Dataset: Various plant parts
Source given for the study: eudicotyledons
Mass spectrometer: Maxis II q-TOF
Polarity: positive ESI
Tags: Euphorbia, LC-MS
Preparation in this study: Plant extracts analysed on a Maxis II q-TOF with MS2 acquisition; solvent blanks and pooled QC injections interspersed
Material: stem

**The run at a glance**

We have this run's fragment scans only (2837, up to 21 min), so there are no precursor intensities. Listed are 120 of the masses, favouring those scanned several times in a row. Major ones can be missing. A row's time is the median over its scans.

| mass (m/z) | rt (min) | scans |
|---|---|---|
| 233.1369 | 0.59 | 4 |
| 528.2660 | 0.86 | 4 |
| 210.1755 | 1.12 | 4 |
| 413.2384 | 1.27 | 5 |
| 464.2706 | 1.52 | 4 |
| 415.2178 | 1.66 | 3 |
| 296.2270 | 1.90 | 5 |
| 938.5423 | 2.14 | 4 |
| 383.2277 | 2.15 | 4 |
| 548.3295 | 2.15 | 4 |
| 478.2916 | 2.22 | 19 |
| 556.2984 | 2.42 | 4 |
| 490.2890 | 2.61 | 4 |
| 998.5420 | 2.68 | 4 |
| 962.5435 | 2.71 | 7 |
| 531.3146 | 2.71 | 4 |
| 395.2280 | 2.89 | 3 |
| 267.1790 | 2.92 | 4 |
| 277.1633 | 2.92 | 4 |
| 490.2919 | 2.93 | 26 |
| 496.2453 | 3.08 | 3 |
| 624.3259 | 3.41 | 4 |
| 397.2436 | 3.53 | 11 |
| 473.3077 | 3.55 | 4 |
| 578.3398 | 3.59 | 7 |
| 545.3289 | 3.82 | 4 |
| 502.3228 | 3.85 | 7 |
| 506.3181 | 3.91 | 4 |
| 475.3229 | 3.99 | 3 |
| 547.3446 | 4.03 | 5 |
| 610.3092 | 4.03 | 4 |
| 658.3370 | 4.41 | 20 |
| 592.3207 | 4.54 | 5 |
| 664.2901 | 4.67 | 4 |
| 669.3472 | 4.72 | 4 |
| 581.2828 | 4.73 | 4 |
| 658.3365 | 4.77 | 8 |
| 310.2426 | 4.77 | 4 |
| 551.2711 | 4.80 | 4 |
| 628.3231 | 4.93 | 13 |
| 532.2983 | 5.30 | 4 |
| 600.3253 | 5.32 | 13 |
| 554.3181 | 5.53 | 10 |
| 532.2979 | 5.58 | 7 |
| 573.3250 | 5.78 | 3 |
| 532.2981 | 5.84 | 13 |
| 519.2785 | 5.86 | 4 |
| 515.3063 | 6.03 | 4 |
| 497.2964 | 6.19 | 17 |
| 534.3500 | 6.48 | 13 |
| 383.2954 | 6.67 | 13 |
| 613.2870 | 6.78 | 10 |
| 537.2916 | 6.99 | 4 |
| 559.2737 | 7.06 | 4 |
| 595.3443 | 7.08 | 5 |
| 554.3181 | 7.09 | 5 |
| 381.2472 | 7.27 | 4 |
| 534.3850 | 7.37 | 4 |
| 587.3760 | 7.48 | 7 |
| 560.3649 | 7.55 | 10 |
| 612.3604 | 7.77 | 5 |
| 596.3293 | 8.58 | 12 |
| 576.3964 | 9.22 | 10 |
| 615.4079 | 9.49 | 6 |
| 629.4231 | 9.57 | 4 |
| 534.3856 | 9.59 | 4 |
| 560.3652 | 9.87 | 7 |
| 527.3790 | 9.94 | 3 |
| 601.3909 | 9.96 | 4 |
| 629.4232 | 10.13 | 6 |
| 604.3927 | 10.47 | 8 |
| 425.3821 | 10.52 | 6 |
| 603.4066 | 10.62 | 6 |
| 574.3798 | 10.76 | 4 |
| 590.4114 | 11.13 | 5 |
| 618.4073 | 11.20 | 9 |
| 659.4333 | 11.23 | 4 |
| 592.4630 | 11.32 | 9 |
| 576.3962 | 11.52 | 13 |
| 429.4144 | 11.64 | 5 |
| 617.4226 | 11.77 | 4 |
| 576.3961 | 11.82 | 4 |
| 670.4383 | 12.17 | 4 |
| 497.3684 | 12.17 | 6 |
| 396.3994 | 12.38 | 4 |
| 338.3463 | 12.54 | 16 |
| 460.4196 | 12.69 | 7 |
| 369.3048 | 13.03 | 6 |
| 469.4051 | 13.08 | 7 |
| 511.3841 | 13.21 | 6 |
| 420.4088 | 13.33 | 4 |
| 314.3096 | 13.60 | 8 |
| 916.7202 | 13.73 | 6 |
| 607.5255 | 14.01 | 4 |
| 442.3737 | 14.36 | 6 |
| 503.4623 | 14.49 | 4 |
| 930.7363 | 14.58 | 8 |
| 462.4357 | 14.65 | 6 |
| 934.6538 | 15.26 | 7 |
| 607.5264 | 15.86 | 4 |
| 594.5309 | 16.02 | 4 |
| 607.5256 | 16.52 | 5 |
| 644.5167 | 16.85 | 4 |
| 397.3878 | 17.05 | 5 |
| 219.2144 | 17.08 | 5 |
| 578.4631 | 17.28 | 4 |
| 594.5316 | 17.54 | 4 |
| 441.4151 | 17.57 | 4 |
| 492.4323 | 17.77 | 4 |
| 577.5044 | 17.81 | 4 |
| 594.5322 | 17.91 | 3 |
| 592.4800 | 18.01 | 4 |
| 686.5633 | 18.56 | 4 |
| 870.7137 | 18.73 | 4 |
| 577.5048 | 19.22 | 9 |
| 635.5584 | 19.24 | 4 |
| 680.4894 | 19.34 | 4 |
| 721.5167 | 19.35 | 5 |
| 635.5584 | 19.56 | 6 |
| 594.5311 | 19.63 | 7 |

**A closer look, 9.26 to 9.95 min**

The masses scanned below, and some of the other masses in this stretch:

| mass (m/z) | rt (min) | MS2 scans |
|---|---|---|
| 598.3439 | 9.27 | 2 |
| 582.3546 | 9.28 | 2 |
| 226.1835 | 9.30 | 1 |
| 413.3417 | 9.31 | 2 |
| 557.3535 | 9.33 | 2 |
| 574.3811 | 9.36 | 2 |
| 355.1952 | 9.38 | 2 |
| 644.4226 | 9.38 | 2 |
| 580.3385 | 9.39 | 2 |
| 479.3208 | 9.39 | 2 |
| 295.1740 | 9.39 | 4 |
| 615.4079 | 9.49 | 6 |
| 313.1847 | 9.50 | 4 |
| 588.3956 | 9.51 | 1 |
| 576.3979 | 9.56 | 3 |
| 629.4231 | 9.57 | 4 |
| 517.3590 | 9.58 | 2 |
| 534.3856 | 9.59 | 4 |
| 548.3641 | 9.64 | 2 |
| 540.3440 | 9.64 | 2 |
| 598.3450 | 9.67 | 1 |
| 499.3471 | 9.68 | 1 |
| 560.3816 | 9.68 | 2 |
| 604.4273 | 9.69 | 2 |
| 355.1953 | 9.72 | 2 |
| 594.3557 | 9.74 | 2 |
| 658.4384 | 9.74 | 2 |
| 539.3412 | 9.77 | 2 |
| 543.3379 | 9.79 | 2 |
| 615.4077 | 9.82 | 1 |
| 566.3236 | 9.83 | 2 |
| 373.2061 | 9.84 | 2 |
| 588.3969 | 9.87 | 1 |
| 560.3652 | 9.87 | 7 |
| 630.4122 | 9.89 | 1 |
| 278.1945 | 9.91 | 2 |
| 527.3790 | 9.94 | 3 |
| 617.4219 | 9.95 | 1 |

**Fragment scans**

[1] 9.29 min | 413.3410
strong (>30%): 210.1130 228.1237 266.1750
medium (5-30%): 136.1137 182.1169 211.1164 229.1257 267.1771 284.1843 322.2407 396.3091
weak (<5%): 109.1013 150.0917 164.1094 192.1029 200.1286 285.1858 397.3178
C23H45N2O4+; most likely C23H41NO4 as [M+NH4]+. No structure assigned.
Peak assignments:
- 182.1169 C10H16NO2+
- 210.1130 C11H16NO3+
- 228.1237 C11H18NO4+
- 284.1843 C15H26NO4+
- 396.3091 C23H42NO4+ (loss of NH3)

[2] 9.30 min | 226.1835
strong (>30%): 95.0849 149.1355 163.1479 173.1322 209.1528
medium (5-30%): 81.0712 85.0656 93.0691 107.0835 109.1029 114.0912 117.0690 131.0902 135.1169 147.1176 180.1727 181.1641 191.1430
By mass alone: 81.0712 C6H9+. Formula: undetermined. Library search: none.

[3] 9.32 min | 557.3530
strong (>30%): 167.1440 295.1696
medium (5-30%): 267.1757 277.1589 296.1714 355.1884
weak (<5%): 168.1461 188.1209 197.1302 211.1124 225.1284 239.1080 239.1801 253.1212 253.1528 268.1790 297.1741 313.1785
Ion formula probably C32H49N2O6+. Another ion of the same compound would help confirm this.
Peak assignments:
- 167.1440 C11H19O+
- 267.1757 C19H23O+
- 277.1589 C20H21O+

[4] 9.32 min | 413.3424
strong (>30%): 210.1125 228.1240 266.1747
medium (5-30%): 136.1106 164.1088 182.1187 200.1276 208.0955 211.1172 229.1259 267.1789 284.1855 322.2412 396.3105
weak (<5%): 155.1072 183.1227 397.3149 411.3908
C23H45N2O4+; most likely C23H41NO4 as [M+NH4]+. No structure assigned.
Peak assignments:
- 136.1106 C9H14N+
- 155.1072 C9H15O2+
- 182.1187 C10H16NO2+
- 200.1276 C10H18NO3+
- 208.0955 C11H14NO3+
- 210.1125 C11H16NO3+
- 228.1240 C11H18NO4+
- 284.1855 C15H26NO4+
- 396.3105 C23H42NO4+ (loss of NH3)

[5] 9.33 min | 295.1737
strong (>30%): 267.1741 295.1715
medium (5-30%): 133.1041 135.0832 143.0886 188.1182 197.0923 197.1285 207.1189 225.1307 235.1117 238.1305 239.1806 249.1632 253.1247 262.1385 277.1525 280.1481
Ion formula probably C13H27O7+. May be an in-source fragment.

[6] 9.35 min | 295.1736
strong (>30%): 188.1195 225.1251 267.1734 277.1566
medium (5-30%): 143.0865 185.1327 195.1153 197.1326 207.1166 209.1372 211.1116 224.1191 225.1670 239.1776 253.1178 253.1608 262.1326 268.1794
Precursor loses C2H2O to 253.1608. Formula: undetermined. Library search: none.

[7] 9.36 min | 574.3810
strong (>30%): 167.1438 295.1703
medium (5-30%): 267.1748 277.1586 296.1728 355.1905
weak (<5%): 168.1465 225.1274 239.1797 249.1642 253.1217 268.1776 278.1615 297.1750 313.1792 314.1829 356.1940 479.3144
Tentative formulas, best first: C30H57NO7P+ 0.08. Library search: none.

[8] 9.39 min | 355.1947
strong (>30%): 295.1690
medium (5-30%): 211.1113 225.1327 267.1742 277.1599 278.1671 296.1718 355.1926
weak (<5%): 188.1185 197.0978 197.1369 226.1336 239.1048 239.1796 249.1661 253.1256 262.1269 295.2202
C22H27O4+; most likely C22H26O4 as [M+H]+. No structure assigned.
Peak assignments:
- 211.1113 C15H15O+
- 239.1796 C18H23+
- 267.1742 C19H23O+ (loss of C3H4O3)
- 277.1599 C20H21O+ (loss of C2H6O3)
- 355.1926 C22H27O4+ precursor

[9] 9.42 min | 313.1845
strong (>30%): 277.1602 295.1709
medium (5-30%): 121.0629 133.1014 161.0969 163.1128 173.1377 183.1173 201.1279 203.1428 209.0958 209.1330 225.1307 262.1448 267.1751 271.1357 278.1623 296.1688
Precursor loses C3H6 to 271.1357. Tentative formulas, best first: C17H29O3S+ 0.23. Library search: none.

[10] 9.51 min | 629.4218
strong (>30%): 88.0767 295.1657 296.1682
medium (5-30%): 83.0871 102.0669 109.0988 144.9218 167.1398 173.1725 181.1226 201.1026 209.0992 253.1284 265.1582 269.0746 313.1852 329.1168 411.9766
By mass alone: 88.0767 C4H10NO+, 83.0871 C6H11+. Formula: undetermined. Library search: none.

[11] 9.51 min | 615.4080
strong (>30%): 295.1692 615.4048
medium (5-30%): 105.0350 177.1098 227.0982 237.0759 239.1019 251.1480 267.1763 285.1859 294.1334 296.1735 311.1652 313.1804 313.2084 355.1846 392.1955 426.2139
Formula: undetermined. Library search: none.

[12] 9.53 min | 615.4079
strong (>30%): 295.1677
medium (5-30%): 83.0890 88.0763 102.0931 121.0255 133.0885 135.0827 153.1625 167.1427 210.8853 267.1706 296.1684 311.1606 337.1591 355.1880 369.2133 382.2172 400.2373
By mass alone: 153.1625 C11H21+, 88.0763 C4H10NO+. Formula: undetermined. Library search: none.

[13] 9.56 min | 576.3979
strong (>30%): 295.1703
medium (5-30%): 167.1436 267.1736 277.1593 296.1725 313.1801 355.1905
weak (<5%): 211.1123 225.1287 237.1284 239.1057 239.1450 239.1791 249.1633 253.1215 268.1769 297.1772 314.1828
Tentative formulas, best first: C30H59NO7P+ 0.17. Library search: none.

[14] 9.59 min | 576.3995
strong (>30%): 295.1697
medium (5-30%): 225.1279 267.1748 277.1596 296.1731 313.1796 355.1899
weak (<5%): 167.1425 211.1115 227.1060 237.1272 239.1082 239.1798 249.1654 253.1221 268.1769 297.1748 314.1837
Tentative formulas, best first: C30H59NO7P+ 0.27. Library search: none.

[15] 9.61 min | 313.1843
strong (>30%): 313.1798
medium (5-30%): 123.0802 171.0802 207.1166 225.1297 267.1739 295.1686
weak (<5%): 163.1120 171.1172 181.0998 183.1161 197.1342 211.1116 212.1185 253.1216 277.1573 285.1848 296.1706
Ion formula probably C20H25O3+.
Peak assignments:
- 123.0802 C8H11O+
- 163.1120 C11H15O+
- 171.0802 C12H11O+
- 171.1172 C13H15+
- 181.0998 C14H13+
- 183.1161 C14H15+
- 197.1342 C15H17+
- 207.1166 C16H15+
- 211.1116 C15H15O+
- 253.1216 C17H17O2+ (loss of C3H8O)
- 267.1739 C19H23O+ (loss of CH2O2)
- 277.1573 C20H21O+ (loss of 2 H2O)
- 285.1848 C19H25O2+ (loss of CO)
- 313.1798 C20H25O3+ precursor

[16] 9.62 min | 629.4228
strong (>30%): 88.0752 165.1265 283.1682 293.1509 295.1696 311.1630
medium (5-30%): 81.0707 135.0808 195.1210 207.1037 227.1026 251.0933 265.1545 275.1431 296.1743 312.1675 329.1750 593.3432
By mass alone: 88.0752 C4H10NO+, 81.0707 C6H9+. Formula: undetermined. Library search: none.

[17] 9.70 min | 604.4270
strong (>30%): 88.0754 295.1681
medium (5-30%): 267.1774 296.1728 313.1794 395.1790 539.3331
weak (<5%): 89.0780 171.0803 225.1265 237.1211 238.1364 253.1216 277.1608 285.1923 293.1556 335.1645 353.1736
By mass alone: 88.0754 C4H10NO+. Tentative formulas, best first: C32H63NO7P+ 0.09. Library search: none.

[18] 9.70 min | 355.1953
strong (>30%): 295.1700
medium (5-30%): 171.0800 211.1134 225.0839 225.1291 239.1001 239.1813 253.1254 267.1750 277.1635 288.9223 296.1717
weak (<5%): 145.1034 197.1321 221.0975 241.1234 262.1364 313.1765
Ion formula probably C22H27O4+.
Peak assignments:
- 171.0800 C12H11O+
- 211.1134 C15H15O+
- 225.1291 C16H17O+
- 239.1813 C18H23+
- 267.1750 C19H23O+ (loss of C3H4O3)
- 313.1765 C20H25O3+ (loss of C2H2O)

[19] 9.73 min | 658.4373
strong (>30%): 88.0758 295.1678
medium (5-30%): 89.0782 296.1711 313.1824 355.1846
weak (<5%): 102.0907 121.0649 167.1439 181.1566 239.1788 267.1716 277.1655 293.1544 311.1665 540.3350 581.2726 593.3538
By mass alone: 88.0758 C4H10NO+. Tentative formulas, best first: C31H64NO13+ 0.16. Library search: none.

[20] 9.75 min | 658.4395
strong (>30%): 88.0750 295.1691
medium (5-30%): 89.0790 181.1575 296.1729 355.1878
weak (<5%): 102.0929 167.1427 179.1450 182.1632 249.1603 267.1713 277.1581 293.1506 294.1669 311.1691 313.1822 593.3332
By mass alone: 88.0750 C4H10NO+. Tentative formulas, best first: C31H64NO13+ 0.25. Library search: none.

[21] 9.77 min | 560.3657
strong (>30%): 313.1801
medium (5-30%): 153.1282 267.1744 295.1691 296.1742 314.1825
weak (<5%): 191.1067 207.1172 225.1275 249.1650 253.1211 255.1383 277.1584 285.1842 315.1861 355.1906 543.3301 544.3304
Ion formula probably C32H50NO7+.
Peak assignments:
- 153.1282 C10H17O+
- 267.1744 C19H23O+
- 313.1801 C20H25O3+
- 543.3301 C32H47O7+ (loss of NH3)

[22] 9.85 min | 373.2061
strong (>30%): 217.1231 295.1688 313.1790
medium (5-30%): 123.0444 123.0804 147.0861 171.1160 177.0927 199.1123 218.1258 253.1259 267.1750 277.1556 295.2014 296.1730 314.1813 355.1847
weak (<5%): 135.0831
C22H29O5+; most likely C22H28O5 as [M+H]+. No structure assigned.
Peak assignments:
- 123.0444 C7H7O2+
- 123.0804 C8H11O+
- 171.1160 C13H15+
- 177.0927 C11H13O2+
- 199.1123 C14H15O+
- 217.1231 C14H17O2+
- 267.1750 C19H23O+
- 277.1556 C20H21O+
- 313.1790 C20H25O3+ (loss of C2H4O2)

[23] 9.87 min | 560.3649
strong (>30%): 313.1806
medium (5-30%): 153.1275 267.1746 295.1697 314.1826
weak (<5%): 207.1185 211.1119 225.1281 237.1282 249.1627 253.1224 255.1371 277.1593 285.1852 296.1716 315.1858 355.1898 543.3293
Ion formula probably C32H50NO7+.
Peak assignments:
- 153.1275 C10H17O+
- 267.1746 C19H23O+
- 313.1806 C20H25O3+
- 355.1898 C22H27O4+

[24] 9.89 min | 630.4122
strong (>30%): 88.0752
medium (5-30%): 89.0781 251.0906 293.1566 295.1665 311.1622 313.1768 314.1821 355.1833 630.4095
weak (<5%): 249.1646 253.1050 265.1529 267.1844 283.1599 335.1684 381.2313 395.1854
By mass alone: 88.0752 C4H10NO+. Tentative formulas, best first: C33H61NO8P+ 0.17. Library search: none.

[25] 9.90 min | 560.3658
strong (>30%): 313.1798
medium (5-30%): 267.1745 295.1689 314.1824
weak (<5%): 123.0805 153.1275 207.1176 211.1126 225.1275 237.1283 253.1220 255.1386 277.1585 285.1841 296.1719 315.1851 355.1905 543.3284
Ion formula probably C32H50NO7+.
Peak assignments:
- 153.1275 C10H17O+
- 267.1745 C19H23O+
- 313.1798 C20H25O3+
- 543.3284 C32H47O7+ (loss of NH3)

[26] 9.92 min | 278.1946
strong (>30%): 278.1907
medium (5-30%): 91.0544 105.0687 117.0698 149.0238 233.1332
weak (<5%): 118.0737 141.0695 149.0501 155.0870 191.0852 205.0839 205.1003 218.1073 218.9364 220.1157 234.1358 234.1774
Tentative formulas, best first: C17H28NS+ 0.35. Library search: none.

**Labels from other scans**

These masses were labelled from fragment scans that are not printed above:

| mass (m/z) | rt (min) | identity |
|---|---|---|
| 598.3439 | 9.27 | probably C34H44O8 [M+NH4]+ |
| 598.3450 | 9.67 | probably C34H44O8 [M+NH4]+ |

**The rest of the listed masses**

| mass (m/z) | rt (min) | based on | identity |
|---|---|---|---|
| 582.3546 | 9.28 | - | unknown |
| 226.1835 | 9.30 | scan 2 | unknown |
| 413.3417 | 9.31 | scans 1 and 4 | probably C23H41NO4 [M+NH4]+ |
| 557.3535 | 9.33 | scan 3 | tentatively C32H49N2O6+ |
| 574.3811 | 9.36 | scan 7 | unknown |
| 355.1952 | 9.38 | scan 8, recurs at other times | probably C22H26O4 [M+H]+ (perhaps background, or a peak's tail) |
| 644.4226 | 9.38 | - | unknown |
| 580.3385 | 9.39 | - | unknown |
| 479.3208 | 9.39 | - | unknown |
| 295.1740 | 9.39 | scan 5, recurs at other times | tentatively C13H27O7+ (perhaps background, or a peak's tail) |
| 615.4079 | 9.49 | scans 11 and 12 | unknown |
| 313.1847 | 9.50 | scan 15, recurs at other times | tentatively C20H25O3+ (perhaps background, or a peak's tail) |
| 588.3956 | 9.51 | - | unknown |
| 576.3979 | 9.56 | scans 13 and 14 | unknown |
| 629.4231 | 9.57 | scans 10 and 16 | unknown |
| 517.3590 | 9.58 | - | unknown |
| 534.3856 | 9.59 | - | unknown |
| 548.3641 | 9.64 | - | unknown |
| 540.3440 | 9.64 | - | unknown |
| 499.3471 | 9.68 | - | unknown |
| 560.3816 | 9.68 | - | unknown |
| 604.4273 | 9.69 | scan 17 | unknown |
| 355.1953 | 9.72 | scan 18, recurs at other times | tentatively C22H27O4+ (perhaps background, or a peak's tail) |
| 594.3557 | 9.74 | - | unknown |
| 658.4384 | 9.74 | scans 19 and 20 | unknown |
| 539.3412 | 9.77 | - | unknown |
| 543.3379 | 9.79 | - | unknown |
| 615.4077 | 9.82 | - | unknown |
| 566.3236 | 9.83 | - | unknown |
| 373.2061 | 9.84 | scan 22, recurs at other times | probably C22H28O5 [M+H]+ (perhaps background, or a peak's tail) |
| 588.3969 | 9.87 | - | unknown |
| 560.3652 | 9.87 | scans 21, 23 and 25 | tentatively C32H50NO7+ |
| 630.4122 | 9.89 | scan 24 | unknown |
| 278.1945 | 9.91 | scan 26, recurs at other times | unknown (perhaps background, or a peak's tail) |
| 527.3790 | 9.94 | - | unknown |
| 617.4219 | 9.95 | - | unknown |